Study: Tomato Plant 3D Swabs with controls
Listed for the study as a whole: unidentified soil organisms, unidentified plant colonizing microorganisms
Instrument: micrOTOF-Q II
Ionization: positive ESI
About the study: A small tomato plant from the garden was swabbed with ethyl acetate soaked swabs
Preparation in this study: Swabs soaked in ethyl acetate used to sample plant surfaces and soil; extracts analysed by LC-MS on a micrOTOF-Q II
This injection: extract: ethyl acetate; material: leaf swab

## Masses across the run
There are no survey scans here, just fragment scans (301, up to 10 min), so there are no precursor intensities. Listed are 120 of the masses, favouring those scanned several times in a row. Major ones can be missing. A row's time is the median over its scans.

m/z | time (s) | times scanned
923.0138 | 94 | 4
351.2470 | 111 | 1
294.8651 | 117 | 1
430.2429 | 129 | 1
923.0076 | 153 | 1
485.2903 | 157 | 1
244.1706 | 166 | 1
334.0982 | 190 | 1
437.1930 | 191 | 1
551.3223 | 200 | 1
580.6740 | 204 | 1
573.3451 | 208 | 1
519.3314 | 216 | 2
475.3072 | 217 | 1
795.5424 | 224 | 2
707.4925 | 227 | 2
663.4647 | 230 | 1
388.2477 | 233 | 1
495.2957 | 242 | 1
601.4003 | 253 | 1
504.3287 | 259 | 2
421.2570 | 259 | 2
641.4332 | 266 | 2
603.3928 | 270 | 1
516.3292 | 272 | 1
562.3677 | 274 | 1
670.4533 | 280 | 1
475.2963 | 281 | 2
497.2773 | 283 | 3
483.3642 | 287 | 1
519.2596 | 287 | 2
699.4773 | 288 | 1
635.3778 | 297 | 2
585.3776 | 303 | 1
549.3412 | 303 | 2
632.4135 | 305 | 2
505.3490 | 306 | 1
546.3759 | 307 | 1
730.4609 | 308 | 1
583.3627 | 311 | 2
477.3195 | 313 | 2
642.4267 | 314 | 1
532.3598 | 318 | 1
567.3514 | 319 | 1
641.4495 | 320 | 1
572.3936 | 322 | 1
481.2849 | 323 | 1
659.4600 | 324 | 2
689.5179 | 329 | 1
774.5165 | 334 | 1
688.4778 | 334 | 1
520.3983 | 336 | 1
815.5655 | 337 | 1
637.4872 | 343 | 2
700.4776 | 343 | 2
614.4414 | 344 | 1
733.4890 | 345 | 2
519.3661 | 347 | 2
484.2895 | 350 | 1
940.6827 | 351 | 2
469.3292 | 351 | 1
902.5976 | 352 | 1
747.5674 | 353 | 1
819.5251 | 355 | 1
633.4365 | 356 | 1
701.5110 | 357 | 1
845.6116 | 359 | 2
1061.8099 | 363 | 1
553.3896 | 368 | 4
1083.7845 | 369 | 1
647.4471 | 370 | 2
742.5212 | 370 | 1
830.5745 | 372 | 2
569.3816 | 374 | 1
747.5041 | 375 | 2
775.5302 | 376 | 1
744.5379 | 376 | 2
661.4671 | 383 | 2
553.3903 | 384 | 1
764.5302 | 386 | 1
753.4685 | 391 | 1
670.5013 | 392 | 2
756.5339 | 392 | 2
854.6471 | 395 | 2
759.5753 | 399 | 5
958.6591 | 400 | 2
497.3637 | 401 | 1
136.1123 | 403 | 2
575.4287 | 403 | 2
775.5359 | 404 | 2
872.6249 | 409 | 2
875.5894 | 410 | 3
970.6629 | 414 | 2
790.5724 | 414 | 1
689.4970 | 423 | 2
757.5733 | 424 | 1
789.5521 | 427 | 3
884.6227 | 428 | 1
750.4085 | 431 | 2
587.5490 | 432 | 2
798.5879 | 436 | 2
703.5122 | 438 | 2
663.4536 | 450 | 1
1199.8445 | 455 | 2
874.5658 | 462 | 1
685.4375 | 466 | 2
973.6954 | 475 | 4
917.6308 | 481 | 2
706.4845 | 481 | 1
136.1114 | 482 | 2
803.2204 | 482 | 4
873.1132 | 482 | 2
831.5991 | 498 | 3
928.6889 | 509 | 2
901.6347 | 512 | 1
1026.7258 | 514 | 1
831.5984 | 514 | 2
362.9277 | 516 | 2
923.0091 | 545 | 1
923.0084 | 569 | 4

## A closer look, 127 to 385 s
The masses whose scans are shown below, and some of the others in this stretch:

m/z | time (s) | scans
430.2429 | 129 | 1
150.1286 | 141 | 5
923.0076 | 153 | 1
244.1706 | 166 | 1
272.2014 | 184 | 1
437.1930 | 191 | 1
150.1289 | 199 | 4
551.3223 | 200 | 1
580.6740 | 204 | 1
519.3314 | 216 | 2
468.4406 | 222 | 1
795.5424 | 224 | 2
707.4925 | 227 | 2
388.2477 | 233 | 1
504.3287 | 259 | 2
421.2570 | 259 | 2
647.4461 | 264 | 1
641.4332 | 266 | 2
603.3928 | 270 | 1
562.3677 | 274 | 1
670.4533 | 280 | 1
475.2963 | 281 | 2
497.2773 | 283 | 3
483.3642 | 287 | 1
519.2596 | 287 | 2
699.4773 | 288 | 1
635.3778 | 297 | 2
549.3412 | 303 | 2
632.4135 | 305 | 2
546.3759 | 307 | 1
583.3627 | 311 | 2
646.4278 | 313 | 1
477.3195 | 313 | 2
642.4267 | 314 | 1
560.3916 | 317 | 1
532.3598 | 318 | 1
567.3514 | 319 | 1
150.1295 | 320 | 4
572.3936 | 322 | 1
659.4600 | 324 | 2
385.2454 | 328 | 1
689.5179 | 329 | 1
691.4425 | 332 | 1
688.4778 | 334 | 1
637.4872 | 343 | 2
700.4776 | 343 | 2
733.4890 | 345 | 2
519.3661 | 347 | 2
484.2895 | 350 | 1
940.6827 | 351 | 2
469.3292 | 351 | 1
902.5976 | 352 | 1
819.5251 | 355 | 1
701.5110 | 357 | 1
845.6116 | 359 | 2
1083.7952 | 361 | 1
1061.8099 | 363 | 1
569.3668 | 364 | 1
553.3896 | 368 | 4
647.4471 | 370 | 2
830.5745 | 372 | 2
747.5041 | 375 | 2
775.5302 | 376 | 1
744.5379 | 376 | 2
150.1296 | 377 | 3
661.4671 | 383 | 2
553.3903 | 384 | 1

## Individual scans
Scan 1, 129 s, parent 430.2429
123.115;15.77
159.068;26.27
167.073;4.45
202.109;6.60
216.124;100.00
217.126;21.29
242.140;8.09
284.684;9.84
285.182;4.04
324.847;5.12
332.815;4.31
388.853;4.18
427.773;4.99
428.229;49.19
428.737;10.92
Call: [M+H]+ of C21H35NO8; best candidate, uncertain: COC(=O)CCC(=O)OCCN1C(C)(C)CC(OC(=O)CCC(=O)OC)CC1(C)C. (p = 0.60). Class: Carboxylic acids and derivatives. A better scan would help confirm this.
Possible structures for C21H35NO8 [M+H]+ (probability):
  COC(=O)CCC(=O)OCCN1C(C)(C)CC(OC(=O)CCC(=O)OC)CC1(C)C 60%
  not listed 40%

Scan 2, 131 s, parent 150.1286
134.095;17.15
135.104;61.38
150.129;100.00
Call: Tentative composition C10H16N+. A better scan would help confirm this. (p = 0.87)

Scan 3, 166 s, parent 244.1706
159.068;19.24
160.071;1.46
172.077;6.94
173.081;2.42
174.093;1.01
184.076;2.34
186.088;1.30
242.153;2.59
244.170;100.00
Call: Likely formula C16H21NO ([M+H]+, ion C16H22NO+). A better scan would help confirm this. (p = 0.73)

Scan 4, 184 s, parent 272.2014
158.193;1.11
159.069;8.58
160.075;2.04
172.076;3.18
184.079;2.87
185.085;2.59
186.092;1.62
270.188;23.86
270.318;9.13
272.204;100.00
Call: Likely calcium adduct ion: CaC14H32O2+. (p = 0.66)

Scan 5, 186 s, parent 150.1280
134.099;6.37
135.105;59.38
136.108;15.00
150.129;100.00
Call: The ion is C10H16N+. (p = 0.93)

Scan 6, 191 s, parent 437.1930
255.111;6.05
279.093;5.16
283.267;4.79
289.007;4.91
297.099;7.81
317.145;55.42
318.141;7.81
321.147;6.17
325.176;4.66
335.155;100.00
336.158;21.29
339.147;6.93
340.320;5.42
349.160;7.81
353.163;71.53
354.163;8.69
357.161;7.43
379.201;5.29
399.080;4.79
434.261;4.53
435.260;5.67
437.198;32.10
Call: Tentative composition C22H25N6O4+. (p = 0.65)

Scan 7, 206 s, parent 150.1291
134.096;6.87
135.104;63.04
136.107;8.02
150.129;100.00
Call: Tentative composition C10H16N+. (p = 0.90)

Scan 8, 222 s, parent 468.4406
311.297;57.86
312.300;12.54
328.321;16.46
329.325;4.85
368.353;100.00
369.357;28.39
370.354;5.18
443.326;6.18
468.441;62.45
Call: [M+H]+ of C29H57NO3; a weak lead is CCCCCCCCCCCCCCCCCC(=O)OCCN1C(C)(C)CC(O)CC1(C)C or something close to it. (p = 0.61) Class: Fatty Acyls.

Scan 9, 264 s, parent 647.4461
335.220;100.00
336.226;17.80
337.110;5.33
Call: The ion is C36H64NaO8+. (p = 0.98)

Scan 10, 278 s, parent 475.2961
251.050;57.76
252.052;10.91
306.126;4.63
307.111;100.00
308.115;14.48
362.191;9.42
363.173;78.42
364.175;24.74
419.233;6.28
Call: [M+H]+ of C28H43O4P; best candidate, uncertain: bis(2,4-ditert-butylphenyl) hydrogen phosphate, CC(C)(C)c1ccc(OP(=O)(O)Oc2ccc(C(C)(C)C)cc2C(C)(C)C)c(C(C)(C)C)c1. (p = 0.56). Class: Organic phosphoric acids and derivatives.
Possible structures for C28H43O4P [M+H]+ (probability):
  bis(2,4-ditert-butylphenyl) hydrogen phosphate, CC(C)(C)c1ccc(OP(=O)(O)Oc2ccc(C(C)(C)C)cc2C(C)(C)C)c(C(C)(C)C)c1 56%
  not listed 44%

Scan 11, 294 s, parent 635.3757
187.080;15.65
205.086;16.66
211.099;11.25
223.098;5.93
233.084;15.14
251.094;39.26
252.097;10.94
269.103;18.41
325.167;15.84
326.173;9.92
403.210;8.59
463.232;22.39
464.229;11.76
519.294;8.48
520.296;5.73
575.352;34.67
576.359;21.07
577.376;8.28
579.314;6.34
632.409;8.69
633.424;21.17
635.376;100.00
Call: Precursor loses C4H8 to 579.314, C2H4O2 to 575.352. Tentative composition C33H56NaO10+. A better scan would help confirm this. (p = 0.72)

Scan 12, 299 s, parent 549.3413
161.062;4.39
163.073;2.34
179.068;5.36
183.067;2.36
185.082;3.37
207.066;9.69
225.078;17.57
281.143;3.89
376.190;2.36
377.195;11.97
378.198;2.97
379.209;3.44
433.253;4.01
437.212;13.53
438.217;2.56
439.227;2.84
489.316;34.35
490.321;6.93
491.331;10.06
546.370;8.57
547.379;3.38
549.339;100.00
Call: Likely formula C29H50O8 ([M+Na]+, ion C29H50NaO8+). (p = 0.93) Class: Carboxylic acids and derivatives.

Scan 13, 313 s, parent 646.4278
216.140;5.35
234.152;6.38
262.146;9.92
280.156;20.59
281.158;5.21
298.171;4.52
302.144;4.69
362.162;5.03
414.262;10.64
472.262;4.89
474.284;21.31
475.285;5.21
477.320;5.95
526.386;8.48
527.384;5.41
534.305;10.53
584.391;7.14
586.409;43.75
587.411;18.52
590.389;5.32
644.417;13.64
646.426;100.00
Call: Precursor loses C2H4O2 to 586.409. Tentative composition C35H61NNaO8+. (p = 0.69)

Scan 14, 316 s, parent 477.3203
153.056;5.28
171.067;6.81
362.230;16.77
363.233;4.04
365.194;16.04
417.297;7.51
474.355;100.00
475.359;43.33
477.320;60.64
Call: Tentative composition C26H46NaO6+. A better scan would help confirm this. Some main peaks are unassigned, so the spectrum may be mixed.

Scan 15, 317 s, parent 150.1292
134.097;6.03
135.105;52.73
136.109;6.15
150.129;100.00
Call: Tentative composition C10H16N+. A better scan would help confirm this. (p = 0.56)

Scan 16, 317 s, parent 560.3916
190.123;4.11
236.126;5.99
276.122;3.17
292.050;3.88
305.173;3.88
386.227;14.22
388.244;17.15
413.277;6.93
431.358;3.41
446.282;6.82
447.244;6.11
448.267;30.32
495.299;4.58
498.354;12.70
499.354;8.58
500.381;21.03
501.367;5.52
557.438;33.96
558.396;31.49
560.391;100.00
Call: Likely formula C31H55NO6 ([M+Na]+, ion C31H55NNaO6+). A better scan would help confirm this. (p = 0.77)

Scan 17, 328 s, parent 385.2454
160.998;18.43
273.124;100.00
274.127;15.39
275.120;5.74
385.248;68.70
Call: Likely formula C19H36N4S2 ([M+H]+, ion C19H37N4S2+). (p = 0.79).
Possible structures for C19H36N4S2 [M+H]+ (probability):
  4,6-bis(octylsulfanyl)-1,3,5-triazin-2-amine, CCCCCCCCSc1nc(N)nc(SCCCCCCCC)n1 23%
  6-(dioctylamino)-1H-1,3,5-triazine-2,4-dithione, CCCCCCCCN(CCCCCCCC)c1nc(=S)[nH]c(=S)[nH]1 9%
  CCCCC(CC)CSc1nc(N)nc(SCC(CC)CCCC)n1 (in silico) 7%
  6-[bis(2-ethylhexyl)amino]-1H-1,3,5-triazine-2,4-dithione, CCCCC(CC)CN(CC(CC)CCCC)c1nc(=S)[nH]c(=S)[nH]1 3%
  not listed 58%

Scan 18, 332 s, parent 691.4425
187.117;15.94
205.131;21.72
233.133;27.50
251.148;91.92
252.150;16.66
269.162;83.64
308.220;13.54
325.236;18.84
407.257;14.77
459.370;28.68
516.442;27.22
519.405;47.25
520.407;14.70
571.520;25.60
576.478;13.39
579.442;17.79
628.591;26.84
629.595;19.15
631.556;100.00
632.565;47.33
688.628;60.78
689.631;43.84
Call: Tentative composition C37H64NaO10+. A better scan would help confirm this.

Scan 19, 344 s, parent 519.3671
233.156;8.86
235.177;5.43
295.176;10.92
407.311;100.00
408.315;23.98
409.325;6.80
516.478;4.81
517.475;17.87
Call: Likely formula C29H52O6 ([M+Na]+, ion C29H52NaO6+). A better scan would help confirm this. (p = 0.74)

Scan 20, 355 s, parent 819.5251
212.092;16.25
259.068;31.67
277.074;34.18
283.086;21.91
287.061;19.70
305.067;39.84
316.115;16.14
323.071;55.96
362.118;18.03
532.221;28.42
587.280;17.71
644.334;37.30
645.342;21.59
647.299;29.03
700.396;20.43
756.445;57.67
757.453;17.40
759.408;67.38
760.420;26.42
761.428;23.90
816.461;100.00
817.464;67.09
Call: Tentative composition C44H76NaO12+. A better scan would help confirm this.

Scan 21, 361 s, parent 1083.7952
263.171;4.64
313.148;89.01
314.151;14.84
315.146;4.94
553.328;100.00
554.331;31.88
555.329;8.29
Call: Tentative composition C60H116NaO10S2+. This ion alone may not settle the call. Some main peaks are unassigned, so the spectrum may be mixed.

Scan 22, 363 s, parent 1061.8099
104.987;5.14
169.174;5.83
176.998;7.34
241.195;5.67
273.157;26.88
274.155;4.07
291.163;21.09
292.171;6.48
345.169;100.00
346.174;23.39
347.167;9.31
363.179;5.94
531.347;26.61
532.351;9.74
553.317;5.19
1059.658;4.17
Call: Tentative composition C60H117O10S2+. This ion alone may not settle the call. (p = 0.72)

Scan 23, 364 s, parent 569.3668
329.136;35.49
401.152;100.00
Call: Tentative composition C30H58KO5S+. This ion alone may not settle the call.

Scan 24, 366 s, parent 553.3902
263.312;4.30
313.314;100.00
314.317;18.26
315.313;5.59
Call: Tentative composition C30H58NaO5S+. A better scan would help confirm this. (p = 0.67).
Possible structures for C30H58O5S [M+Na]+ (probability):
  Didodecyl 3,3'-sulphinylbispropionate, CCCCCCCCCCCCOC(=O)CC[S+]([O-])CCC(=O)OCCCCCCCCCCCC 24%
  not listed 76%

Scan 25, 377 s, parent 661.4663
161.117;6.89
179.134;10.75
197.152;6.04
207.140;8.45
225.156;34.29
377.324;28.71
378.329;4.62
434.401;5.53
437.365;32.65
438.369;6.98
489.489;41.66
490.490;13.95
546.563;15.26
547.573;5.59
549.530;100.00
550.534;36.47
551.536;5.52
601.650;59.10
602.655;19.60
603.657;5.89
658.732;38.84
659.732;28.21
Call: Tentative composition C37H66NaO8+. A better scan would help confirm this.

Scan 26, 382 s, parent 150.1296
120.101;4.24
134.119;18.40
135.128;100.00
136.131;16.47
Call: Tentative composition C10H16N+. A better scan would help confirm this.

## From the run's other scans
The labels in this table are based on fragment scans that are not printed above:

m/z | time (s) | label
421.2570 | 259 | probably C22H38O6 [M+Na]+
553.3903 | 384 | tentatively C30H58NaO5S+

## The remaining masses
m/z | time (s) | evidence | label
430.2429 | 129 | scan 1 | tentatively COC(=O)CCC(=O)OCCN1C(C)(C)CC(OC(=O)CCC(=O)OC)CC1(C)C, C21H35NO8 [M+H]+, usually a lab contaminant
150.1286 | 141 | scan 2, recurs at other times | tentatively C10H16N+ (perhaps background, or a peak's tail)
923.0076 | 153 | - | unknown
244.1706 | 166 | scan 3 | probably C16H21NO [M+H]+
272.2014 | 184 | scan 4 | probably a calcium adduct ion
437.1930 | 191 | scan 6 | tentatively C22H25N6O4+
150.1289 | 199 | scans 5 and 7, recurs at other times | C10H16N+ (perhaps background, or a peak's tail)
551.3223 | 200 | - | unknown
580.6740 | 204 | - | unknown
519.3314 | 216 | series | probably an ethoxylated polymer, one of a series with steps of C2H4O
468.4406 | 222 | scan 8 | tentatively CCCCCCCCCCCCCCCCCC(=O)OCCN1C(C)(C)CC(O)CC1(C)C or an isomer, C29H57NO3 [M+H]+, usually a lab contaminant
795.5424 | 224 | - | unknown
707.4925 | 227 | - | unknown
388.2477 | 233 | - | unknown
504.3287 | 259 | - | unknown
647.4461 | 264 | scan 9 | C36H64NaO8+
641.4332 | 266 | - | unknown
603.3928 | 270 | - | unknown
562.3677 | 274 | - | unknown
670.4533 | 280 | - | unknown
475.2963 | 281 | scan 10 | tentatively bis(2,4-ditert-butylphenyl) hydrogen phosphate, C28H43O4P [M+H]+, usually a lab contaminant
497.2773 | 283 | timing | probably [M+Na]+ of the molecule that gives 475.2963 (C28H43O4P), usually a lab contaminant
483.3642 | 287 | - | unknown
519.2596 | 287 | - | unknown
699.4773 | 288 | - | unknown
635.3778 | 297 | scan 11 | tentatively C33H56NaO10+
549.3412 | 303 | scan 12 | probably C29H50O8 [M+Na]+
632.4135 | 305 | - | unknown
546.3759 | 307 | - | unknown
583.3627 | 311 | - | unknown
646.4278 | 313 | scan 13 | tentatively C35H61NNaO8+
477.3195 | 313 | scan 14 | tentatively C26H46NaO6+ (the spectrum may be mixed)
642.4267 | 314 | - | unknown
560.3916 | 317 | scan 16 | probably C31H55NO6 [M+Na]+
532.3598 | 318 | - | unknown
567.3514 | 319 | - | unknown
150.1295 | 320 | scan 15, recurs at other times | tentatively C10H16N+ (perhaps background, or a peak's tail)
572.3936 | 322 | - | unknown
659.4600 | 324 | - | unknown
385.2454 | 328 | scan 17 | probably C19H36N4S2 [M+H]+
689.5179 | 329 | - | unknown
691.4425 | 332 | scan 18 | tentatively C37H64NaO10+
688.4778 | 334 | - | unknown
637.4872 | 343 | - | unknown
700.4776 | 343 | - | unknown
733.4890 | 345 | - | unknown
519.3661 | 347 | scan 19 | probably C29H52O6 [M+Na]+
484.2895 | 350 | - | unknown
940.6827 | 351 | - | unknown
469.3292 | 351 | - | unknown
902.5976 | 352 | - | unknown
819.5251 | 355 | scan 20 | tentatively C44H76NaO12+
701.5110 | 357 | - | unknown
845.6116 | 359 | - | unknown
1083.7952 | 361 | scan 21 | tentatively C60H116NaO10S2+ (the spectrum may be mixed)
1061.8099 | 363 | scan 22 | tentatively C60H117O10S2+
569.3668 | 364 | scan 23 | tentatively C30H58KO5S+
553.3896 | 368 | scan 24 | tentatively C30H58NaO5S+
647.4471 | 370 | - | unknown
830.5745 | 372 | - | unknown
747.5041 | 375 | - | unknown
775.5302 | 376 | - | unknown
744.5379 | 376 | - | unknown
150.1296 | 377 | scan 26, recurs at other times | tentatively C10H16N+ (perhaps background, or a peak's tail)
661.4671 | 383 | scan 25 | tentatively C37H66NaO8+

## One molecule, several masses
- At 281 s, 2 masses probably come from one molecule, tentatively bis(2,4-ditert-butylphenyl) hydrogen phosphate (C28H43O4P), usually a lab contaminant: 475.2963 [M+H]+ and 497.2773 [M+Na]+.